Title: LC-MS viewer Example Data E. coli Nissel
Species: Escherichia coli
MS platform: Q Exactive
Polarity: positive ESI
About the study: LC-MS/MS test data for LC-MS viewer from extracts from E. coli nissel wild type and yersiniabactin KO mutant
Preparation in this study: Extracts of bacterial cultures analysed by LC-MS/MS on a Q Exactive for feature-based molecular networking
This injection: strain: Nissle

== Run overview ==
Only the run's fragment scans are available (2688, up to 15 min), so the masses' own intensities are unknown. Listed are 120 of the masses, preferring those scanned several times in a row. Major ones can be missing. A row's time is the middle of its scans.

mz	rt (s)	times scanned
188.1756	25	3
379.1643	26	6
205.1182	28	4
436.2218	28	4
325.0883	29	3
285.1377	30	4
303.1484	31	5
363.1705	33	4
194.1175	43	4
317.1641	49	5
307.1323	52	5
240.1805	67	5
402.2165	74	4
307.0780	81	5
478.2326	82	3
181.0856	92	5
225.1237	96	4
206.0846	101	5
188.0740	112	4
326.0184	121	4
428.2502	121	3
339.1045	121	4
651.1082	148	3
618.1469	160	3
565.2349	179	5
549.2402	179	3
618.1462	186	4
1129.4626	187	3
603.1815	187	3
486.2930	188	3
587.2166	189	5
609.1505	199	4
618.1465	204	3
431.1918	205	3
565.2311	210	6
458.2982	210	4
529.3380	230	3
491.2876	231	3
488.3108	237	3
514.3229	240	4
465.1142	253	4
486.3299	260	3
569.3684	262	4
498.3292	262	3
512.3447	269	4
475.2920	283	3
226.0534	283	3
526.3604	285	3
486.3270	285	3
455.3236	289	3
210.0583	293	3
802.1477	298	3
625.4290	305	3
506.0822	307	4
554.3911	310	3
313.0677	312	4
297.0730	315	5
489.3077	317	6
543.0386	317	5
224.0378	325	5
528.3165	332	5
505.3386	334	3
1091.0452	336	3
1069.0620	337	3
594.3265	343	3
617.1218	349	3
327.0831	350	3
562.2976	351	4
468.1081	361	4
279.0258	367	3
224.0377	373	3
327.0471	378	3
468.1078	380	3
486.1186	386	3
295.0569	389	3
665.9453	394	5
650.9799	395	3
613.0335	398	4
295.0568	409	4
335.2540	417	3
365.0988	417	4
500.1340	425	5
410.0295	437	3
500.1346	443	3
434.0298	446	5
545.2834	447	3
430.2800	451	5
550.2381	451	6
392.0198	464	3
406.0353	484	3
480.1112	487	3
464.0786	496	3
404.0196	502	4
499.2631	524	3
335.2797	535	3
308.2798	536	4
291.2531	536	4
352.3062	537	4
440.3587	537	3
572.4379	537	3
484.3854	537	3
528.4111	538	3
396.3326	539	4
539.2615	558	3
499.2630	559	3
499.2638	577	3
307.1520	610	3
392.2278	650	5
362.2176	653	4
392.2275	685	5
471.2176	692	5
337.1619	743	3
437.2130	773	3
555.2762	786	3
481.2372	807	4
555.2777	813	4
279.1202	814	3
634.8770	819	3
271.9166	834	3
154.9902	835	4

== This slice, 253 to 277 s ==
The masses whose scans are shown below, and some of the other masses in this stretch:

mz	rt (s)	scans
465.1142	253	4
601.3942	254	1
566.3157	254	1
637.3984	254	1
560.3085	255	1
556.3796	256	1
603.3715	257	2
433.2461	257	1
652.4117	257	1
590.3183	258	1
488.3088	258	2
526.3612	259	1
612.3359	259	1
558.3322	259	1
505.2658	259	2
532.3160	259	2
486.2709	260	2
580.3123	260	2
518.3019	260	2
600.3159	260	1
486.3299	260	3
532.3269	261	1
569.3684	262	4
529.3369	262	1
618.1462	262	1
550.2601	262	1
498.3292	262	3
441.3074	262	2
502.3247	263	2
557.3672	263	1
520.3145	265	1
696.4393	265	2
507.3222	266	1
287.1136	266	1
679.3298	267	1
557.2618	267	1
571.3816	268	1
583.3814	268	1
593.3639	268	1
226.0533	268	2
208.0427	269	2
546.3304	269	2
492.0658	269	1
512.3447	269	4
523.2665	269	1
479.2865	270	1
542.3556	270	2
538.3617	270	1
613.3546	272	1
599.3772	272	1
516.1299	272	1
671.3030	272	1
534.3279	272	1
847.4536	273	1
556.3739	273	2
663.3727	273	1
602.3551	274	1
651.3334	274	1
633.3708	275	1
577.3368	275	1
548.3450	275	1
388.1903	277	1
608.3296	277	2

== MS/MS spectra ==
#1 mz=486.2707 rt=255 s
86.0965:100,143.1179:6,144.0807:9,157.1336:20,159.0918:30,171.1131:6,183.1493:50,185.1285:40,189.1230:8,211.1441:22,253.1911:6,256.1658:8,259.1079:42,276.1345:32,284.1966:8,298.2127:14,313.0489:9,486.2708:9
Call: C25H36N5O5+; most likely C25H35N5O5 as [M+H]+. No structure assigned.
Fragment ions: 86.0965 = C5H12N+ | 143.1179 = C7H15N2O+ | 144.0807 = C10H10N+ | 157.1336 = C8H17N2O+ | 159.0918 = C10H11N2+ | 171.1131 = C8H15N2O2+ | 183.1493 = C10H19N2O+ | 185.1285 = C9H17N2O2+ | 189.1230 = C8H17N2O3+ | 211.1441 = C11H19N2O2+ | 253.1911 = C14H25N2O2+ | 256.1658 = C12H22N3O3+ | 259.1079 = C14H15N2O3+ | 276.1345 = C14H18N3O3+ | 284.1966 = C14H26N3O3+ | 298.2127 = C15H28N3O3+ | 486.2708 = C25H36N5O5+ (precursor)

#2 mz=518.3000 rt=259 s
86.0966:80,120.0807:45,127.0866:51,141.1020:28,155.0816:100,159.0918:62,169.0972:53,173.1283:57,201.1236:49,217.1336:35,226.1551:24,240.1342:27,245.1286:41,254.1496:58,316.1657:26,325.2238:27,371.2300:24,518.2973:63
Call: Low-mass fragments fit 169.0972 C8H13N2O2+, 159.0918 C10H11N2+, 155.0816 C7H11N2O2+, 127.0866 C6H11N2O+, 120.0807 C8H10N+, 86.0966 C5H12N+. Possible markers: 159.0918 (tryptophan immonium), 120.0807 (phenylalanine immonium), 86.0966 (leucine or isoleucine immonium). No confident formula. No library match.

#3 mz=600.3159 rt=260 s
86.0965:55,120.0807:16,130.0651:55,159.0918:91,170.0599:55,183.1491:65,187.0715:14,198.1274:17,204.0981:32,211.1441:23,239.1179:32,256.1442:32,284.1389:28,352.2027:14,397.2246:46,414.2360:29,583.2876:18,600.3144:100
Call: Neutral losses: NH3 to 583.2876. Low-mass fragments fit 159.0918 C10H11N2+, 130.0651 C9H8N+, 120.0807 C8H10N+, 86.0965 C5H12N+. Possible markers: 159.0918 (tryptophan immonium), 130.0651 (indole methylene), 120.0807 (phenylalanine immonium). No confident formula. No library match.

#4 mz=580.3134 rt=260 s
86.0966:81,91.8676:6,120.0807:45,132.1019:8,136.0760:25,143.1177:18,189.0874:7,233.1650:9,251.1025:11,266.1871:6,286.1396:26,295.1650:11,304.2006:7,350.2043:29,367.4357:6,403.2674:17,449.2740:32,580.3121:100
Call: C26H47N5NaO6S+; most likely C26H47N5O6S as [M+Na]+. No structure assigned. Another ion of the same compound would help confirm this.
Fragment ions: 86.0966 = C5H12N+ | 120.0807 = C8H10N+ | 132.1019 = C6H14NO2+ | 136.0760 = C8H10NO+ | 143.1177 = C7H15N2O+ | 189.0874 = C7H13N2O4+ | 233.1650 = C14H21N2O+ | 251.1025 = C12H15N2O4+ | 286.1396 = C12H20N3O5+ | 295.1650 = C15H23N2O4+ | 580.3121 = C26H47N5NaO6S+ (precursor)

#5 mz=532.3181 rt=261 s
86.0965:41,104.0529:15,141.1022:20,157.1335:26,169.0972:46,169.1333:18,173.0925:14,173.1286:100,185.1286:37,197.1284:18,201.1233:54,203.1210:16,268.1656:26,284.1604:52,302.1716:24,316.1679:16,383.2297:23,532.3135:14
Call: Low-mass fragments fit 173.1286 C8H17N2O2+, 169.0972 C8H13N2O2+, 157.1335 C8H17N2O+, 141.1022 C7H13N2O+, 86.0965 C5H12N+. Possible markers: 86.0965 (leucine or isoleucine immonium). No confident formula. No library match.

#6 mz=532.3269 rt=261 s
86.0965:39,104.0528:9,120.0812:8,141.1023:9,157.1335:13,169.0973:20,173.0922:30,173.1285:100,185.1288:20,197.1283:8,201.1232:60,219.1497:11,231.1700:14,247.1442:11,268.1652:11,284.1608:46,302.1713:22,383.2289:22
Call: Low-mass fragments fit 173.1285 C8H17N2O2+, 173.0922 C7H13N2O3+, 169.0973 C8H13N2O2+, 157.1335 C8H17N2O+, 141.1023 C7H13N2O+, 120.0812 C8H10N+, 86.0965 C5H12N+. Possible markers: 86.0965 (leucine or isoleucine immonium). No confident formula. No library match.

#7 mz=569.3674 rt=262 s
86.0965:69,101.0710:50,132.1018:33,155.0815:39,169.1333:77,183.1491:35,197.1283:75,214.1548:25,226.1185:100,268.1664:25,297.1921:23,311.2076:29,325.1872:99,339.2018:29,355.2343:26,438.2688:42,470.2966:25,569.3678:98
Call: Low-mass fragments fit 155.0815 C7H11N2O2+, 101.0710 C4H9N2O+, 86.0965 C5H12N+. Possible markers: 86.0965 (leucine or isoleucine immonium). Tentative formulas, best first: C27H49N6O7+, score 0.27. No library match.

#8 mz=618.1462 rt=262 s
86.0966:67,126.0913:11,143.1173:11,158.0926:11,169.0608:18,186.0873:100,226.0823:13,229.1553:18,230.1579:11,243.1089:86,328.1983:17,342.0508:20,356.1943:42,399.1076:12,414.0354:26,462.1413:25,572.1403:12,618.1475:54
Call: Neutral losses: CH2O2 to 572.1403. Low-mass fragments fit 169.0608 C7H9N2O3+, 158.0926 C6H12N3O2+, 126.0913 C7H12NO+, 86.0966 C5H12N+. Possible markers: 86.0966 (leucine or isoleucine immonium). No confident formula. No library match.

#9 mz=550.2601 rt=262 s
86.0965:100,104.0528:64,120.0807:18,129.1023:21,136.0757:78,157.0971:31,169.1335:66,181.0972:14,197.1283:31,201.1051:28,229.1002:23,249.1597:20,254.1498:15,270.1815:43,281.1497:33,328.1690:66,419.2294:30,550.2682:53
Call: Low-mass fragments fit 169.1335 C9H17N2O+, 157.0971 C7H13N2O2+, 136.0757 C8H10NO+, 129.1023 C6H13N2O+, 120.0807 C8H10N+, 86.0965 C5H12N+. Possible markers: 136.0757 (tyrosine immonium), 120.0807 (phenylalanine immonium), 86.0965 (leucine or isoleucine immonium). No confident formula. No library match.

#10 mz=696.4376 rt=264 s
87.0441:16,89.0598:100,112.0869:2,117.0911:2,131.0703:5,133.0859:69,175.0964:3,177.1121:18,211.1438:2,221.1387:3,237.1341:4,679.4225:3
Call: Likely HO-PEG15-OH, OCCOCCOCCOCCOCCOCCOCCOCCOCCOCCOCCOCCOCCOCCOCCO (C30H62O16, [M+NH4]+). Class: Organooxygen compounds.
Candidates for C30H62O16 [M+NH4]+, with the chance of each: 89% HO-PEG15-OH, OCCOCCOCCOCCOCCOCCOCCOCCOCCOCCOCCOCCOCCOCCOCCO | 11% something else
Fragment ions: 87.0441 = C4H7O2+ | 89.0598 = C4H9O2+ | 131.0703 = C6H11O3+ | 133.0859 = C6H13O3+ | 177.1121 = C8H17O4+

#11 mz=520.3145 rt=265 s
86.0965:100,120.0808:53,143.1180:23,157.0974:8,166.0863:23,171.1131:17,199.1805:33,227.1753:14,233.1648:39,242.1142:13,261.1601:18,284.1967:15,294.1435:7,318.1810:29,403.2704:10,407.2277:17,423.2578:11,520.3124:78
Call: Best ion formula, uncertain: C26H42N5O6+. Another ion of the same compound would help confirm this.
Fragment ions: 86.0965 = C5H12N+ | 120.0808 = C8H10N+ | 143.1180 = C7H15N2O+ | 157.0974 = C7H13N2O2+ | 166.0863 = C9H12NO2+ | 171.1131 = C8H15N2O2+ | 199.1805 = C11H23N2O+ | 227.1753 = C12H23N2O2+ | 233.1648 = C14H21N2O+ | 242.1142 = C10H16N3O4+ | 261.1601 = C15H21N2O2+ | 284.1967 = C14H26N3O3+ | 318.1810 = C17H24N3O3+ | 403.2704 = C22H35N4O3+ | 407.2277 = C20H31N4O5+ | 520.3124 = C26H42N5O6+ (precursor)

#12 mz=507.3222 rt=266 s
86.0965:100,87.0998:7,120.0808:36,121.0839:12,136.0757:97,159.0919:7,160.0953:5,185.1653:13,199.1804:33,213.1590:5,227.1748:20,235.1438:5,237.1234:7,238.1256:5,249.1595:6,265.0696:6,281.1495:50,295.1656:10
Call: Low-mass fragments fit 159.0919 C10H11N2+, 136.0757 C8H10NO+, 120.0808 C8H10N+, 86.0965 C5H12N+. Possible markers: 136.0757 (tyrosine immonium), 120.0808 (phenylalanine immonium), 86.0965 (leucine or isoleucine immonium). No confident formula. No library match.

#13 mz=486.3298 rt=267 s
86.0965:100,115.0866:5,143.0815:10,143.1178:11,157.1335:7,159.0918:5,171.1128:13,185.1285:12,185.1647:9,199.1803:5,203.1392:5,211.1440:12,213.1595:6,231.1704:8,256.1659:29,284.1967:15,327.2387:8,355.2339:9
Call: C23H44N5O6+; most likely C23H43N5O6 as [M+H]+. No structure assigned. This scan alone may not settle the call.
Fragment ions: 86.0965 = C5H12N+ | 115.0866 = C5H11N2O+ | 143.0815 = C6H11N2O2+ | 143.1178 = C7H15N2O+ | 157.1335 = C8H17N2O+ | 159.0918 = C10H11N2+ | 171.1128 = C8H15N2O2+ | 185.1285 = C9H17N2O2+ | 185.1647 = C10H21N2O+ | 199.1803 = C11H23N2O+ | 203.1392 = C9H19N2O3+ | 211.1440 = C11H19N2O2+ | 213.1595 = C11H21N2O2+ | 231.1704 = C11H23N2O3+ | 256.1659 = C12H22N3O3+ | 284.1967 = C14H26N3O3+ | 327.2387 = C16H31N4O3+ | 355.2339 = C17H31N4O4+

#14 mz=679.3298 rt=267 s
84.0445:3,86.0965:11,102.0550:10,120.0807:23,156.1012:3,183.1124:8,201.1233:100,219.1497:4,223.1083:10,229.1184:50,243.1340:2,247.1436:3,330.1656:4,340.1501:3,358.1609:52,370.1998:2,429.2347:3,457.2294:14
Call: C31H47N6O11+; most likely C31H46N6O11 as [M+H]+. No structure assigned. This scan alone may not settle the call.
Fragment ions: 86.0965 = C5H12N+ | 102.0550 = C4H8NO2+ | 120.0807 = C8H10N+ | 183.1124 = C9H15N2O2+ | 201.1233 = C9H17N2O3+ | 223.1083 = C11H15N2O3+ | 229.1184 = C10H17N2O4+ | 457.2294 = C20H33N4O8+

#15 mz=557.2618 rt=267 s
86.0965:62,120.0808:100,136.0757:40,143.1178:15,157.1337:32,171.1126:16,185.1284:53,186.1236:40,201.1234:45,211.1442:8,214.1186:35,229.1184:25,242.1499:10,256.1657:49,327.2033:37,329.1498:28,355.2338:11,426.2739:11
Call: C28H37N4O8+; most likely C28H36N4O8 as [M+H]+. No structure assigned.
Fragment ions: 86.0965 = C5H12N+ | 120.0808 = C8H10N+ | 136.0757 = C8H10NO+ | 143.1178 = C7H15N2O+ | 157.1337 = C8H17N2O+ | 171.1126 = C8H15N2O2+ | 185.1284 = C9H17N2O2+ | 186.1236 = C8H16N3O2+ | 201.1234 = C9H17N2O3+ | 211.1442 = C11H19N2O2+ | 214.1186 = C9H16N3O3+ | 229.1184 = C10H17N2O4+ | 242.1499 = C11H20N3O3+ | 256.1657 = C12H22N3O3+ | 327.2033 = C15H27N4O4+ | 329.1498 = C18H21N2O4+ | 426.2739 = C25H36N3O3+

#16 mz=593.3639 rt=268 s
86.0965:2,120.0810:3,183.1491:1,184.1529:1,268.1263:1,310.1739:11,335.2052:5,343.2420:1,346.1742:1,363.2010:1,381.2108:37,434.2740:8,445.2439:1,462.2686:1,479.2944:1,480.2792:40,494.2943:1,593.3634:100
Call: Best ion formula, uncertain: C27H50N6NaO7+.
Fragment ions: 120.0810 = C8H10N+ | 310.1739 = C13H25N3NaO4+ | 434.2740 = C20H37N5NaO4+ | 480.2792 = C21H39N5NaO6+ | 593.3634 = C27H50N6NaO7+ (precursor)

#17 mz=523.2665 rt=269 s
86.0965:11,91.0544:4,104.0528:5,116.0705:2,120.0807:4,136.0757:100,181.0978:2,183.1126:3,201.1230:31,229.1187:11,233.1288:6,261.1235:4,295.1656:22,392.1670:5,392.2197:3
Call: Low-mass fragments fit 136.0757 C8H10NO+, 86.0965 C5H12N+. Possible markers: 136.0757 (tyrosine immonium). Tentative formulas, best first: C26H39N2O9+, score 0.16. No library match.

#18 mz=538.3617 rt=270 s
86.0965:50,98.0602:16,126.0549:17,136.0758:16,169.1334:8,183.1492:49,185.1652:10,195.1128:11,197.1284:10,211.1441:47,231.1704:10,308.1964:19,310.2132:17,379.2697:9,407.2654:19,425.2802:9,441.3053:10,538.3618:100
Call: Low-mass fragments fit 136.0758 C8H10NO+, 126.0549 C6H8NO2+, 98.0602 C5H8NO+, 86.0965 C5H12N+. Possible markers: 136.0758 (tyrosine immonium), 86.0965 (leucine or isoleucine immonium). No confident formula. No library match.

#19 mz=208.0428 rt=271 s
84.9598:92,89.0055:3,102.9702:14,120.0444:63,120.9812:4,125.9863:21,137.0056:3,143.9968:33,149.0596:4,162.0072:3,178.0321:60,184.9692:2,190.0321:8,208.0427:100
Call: C10H10NO2S+; most likely C10H9NO2S as [M+H]+. No structure assigned.

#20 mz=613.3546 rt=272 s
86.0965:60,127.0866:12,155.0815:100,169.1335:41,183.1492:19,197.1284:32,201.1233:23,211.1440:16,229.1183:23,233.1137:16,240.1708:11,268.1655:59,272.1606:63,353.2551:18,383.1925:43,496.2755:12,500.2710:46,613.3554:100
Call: C28H49N6O9+; most likely C28H48N6O9 as [M+H]+. No structure assigned.
Fragment ions: 86.0965 = C5H12N+ | 127.0866 = C6H11N2O+ | 155.0815 = C7H11N2O2+ | 169.1335 = C9H17N2O+ | 183.1492 = C10H19N2O+ | 197.1284 = C10H17N2O2+ | 201.1233 = C9H17N2O3+ | 211.1440 = C11H19N2O2+ | 229.1183 = C10H17N2O4+ | 240.1708 = C12H22N3O2+ | 268.1655 = C13H22N3O3+ | 272.1606 = C12H22N3O4+ | 383.1925 = C17H27N4O6+ | 496.2755 = C23H38N5O7+ | 500.2710 = C22H38N5O8+ | 613.3554 = C28H49N6O9+ (precursor)

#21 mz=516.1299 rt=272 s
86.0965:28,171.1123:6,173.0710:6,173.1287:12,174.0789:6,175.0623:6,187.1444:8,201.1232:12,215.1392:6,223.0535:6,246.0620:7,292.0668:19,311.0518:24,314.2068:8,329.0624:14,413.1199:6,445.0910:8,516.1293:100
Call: Low-mass fragments fit 173.1287 C8H17N2O2+, 86.0965 C5H12N+. Possible markers: 86.0965 (leucine or isoleucine immonium). Tentative formulas, best first: C20H26N3O11S+, score 0.12. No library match.

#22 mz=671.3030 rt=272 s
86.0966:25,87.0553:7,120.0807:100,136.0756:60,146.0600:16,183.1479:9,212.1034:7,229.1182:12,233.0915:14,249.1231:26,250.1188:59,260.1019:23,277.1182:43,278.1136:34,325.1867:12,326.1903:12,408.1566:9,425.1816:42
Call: C32H43N6O10+; most likely C32H42N6O10 as [M+H]+. No structure assigned.
Candidates for C32H42N6O10 [M+H]+, with the chance of each: 17% CC(C)C(NC(=O)C(CCC(=O)O)NC(=O)C(Cc1ccccc1)NC(=O)C(Cc1ccc(O)cc1)NC(=O)C(N)CC(N)=O)C(=O)O (in silico) | 83% something else
Fragment ions: 86.0966 = C5H12N+ | 87.0553 = C3H7N2O+ | 120.0807 = C8H10N+ | 136.0756 = C8H10NO+ | 146.0600 = C9H8NO+ | 212.1034 = C9H14N3O3+ | 229.1182 = C10H17N2O4+ | 233.0915 = C12H13N2O3+ | 249.1231 = C13H17N2O3+ | 250.1188 = C12H16N3O3+ | 277.1182 = C14H17N2O4+ | 278.1136 = C13H16N3O4+ | 326.1903 = C24H24N+ | 408.1566 = C22H22N3O5+

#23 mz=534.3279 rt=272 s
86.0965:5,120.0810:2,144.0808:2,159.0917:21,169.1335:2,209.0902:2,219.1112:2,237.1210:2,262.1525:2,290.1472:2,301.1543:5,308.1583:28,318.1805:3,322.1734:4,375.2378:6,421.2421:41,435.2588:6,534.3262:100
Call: Low-mass fragments fit 159.0917 C10H11N2+, 86.0965 C5H12N+. Possible markers: 159.0917 (tryptophan immonium). No confident formula. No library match.

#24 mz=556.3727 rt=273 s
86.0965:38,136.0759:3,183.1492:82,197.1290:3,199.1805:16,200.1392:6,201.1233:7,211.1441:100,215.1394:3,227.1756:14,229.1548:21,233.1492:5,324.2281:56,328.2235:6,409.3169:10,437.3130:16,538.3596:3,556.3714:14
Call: Low-mass fragments fit 86.0965 C5H12N+. Possible markers: 86.0965 (leucine or isoleucine immonium). No confident formula. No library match.

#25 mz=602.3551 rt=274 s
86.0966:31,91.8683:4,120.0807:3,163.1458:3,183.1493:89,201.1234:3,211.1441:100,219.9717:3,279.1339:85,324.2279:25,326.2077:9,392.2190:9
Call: Low-mass fragments fit 86.0966 C5H12N+. Possible markers: 86.0966 (leucine or isoleucine immonium). No confident formula. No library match.

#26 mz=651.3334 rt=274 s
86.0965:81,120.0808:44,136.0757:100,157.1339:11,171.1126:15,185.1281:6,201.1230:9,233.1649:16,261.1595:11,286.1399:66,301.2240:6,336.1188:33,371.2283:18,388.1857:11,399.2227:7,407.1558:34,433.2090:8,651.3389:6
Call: Best ion formula, uncertain: C30H47N6O10+.
Fragment ions: 86.0965 = C5H12N+ | 120.0808 = C8H10N+ | 136.0757 = C8H10NO+ | 157.1339 = C8H17N2O+ | 171.1126 = C8H15N2O2+ | 185.1281 = C9H17N2O2+ | 201.1230 = C9H17N2O3+ | 233.1649 = C14H21N2O+ | 261.1595 = C15H21N2O2+ | 286.1399 = C12H20N3O5+ | 301.2240 = C14H29N4O3+ | 336.1188 = C15H18N3O6+ | 407.1558 = C18H23N4O7+ | 651.3389 = C30H47N6O10+ (precursor)

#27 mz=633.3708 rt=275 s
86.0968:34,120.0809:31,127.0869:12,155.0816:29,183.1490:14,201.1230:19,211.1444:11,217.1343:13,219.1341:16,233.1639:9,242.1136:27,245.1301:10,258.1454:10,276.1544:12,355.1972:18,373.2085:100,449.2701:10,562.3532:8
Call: Low-mass fragments fit 155.0816 C7H11N2O2+, 127.0869 C6H11N2O+, 120.0809 C8H10N+, 86.0968 C5H12N+. Possible markers: 120.0809 (phenylalanine immonium), 86.0968 (leucine or isoleucine immonium). No confident formula. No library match.

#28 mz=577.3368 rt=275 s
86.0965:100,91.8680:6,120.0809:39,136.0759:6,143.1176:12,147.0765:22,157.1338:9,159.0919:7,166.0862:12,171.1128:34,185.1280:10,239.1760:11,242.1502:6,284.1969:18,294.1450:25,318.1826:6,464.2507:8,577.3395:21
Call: Low-mass fragments fit 159.0919 C10H11N2+, 157.1338 C8H17N2O+, 147.0765 C5H11N2O3+, 136.0759 C8H10NO+, 120.0809 C8H10N+, 86.0965 C5H12N+. Possible markers: 120.0809 (phenylalanine immonium), 86.0965 (leucine or isoleucine immonium). No confident formula. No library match.

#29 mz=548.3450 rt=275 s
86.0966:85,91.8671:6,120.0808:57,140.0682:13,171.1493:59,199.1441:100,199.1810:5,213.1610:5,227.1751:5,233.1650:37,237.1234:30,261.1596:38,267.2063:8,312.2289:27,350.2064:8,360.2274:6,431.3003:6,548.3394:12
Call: C26H47N5NaO6+; most likely C26H47N5O6 as [M+Na]+. No structure assigned. Another ion of the same compound would help confirm this.
Fragment ions: 86.0966 = C5H12N+ | 120.0808 = C8H10N+ | 140.0682 = C5H11NNaO2+ | 171.1493 = C9H19N2O+ | 199.1441 = C10H19N2O2+ | 199.1810 = C11H23N2O+ | 227.1751 = C12H23N2O2+ | 233.1650 = C14H21N2O+ | 237.1234 = C12H17N2O3+ | 261.1596 = C15H21N2O2+ | 267.2063 = C15H27N2O2+ | 548.3394 = C26H47N5NaO6+ (precursor)

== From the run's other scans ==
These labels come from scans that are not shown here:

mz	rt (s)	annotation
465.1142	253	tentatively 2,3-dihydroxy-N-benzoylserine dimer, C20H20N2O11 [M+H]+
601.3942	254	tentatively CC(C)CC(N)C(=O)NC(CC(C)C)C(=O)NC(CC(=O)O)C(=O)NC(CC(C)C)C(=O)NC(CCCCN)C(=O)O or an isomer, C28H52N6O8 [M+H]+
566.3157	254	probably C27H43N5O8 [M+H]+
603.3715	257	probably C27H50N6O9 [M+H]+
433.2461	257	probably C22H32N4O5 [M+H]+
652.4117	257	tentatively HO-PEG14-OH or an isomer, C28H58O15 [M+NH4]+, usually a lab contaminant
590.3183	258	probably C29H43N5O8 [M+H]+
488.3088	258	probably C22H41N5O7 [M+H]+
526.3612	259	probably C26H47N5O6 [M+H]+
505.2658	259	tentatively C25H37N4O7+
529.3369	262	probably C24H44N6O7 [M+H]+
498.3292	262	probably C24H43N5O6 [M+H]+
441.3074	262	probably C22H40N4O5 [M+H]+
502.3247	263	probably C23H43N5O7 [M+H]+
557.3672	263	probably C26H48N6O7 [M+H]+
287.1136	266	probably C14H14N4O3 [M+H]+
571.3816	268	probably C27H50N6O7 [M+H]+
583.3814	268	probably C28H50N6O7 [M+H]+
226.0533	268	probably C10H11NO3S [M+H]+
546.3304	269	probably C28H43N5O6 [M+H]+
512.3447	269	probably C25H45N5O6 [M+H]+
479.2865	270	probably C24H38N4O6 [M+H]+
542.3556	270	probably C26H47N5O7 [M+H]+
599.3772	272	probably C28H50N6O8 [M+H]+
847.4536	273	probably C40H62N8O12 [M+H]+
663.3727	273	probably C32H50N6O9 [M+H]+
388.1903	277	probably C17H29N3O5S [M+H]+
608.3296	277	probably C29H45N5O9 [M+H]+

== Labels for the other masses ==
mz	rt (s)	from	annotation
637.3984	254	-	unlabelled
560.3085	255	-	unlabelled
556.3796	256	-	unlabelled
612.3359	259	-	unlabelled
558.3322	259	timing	probably [M+H]+ of the molecule that gives 580.3123 (C26H47N5O6S)
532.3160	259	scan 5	unlabelled
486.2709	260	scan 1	probably C25H35N5O5 [M+H]+
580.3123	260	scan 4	probably C26H47N5O6S [M+Na]+
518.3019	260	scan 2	unlabelled
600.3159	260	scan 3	unlabelled
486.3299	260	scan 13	probably C23H43N5O6 [M+H]+
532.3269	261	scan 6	unlabelled
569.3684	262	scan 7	unlabelled
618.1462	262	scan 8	unlabelled
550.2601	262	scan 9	unlabelled
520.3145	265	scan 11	tentatively C26H42N5O6+
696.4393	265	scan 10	likely HO-PEG15-OH, C30H62O16 [M+NH4]+, usually a lab contaminant
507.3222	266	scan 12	unlabelled
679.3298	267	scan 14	probably C31H46N6O11 [M+H]+
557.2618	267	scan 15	probably C28H36N4O8 [M+H]+
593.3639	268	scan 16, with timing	probably [M+Na]+ of the molecule that gives 571.3816 (C27H50N6O7)
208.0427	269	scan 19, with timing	probably [M+H-H2O]+ of the molecule that gives 226.0533 (C10H11NO3S)
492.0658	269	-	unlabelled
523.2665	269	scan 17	unlabelled
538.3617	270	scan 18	unlabelled
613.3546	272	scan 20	probably C28H48N6O9 [M+H]+
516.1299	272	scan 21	unlabelled
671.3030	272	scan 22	probably C32H42N6O10 [M+H]+
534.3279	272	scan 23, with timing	probably [M+Na]+ of the molecule that gives 512.3447 (C25H45N5O6)
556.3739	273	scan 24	unlabelled
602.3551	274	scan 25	unlabelled
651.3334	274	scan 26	tentatively C30H47N6O10+
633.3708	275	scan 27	unlabelled
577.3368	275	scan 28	unlabelled
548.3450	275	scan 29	probably C26H47N5O6 [M+Na]+

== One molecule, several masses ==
- At 260 s, 2 masses probably come from one molecule, C26H47N5O6S: 580.3123 [M+Na]+ and 558.3322 [M+H]+.
- At 268 s, 2 masses probably come from one molecule, C27H50N6O7: 571.3816 [M+H]+ and 593.3639 [M+Na]+.
- At 268 s, 2 masses probably come from one molecule, C10H11NO3S: 226.0533 [M+H]+ and 208.0427 [M+H-H2O]+.
- At 269 s, 2 masses probably come from one molecule, C25H45N5O6: 512.3447 [M+H]+ and 534.3279 [M+Na]+.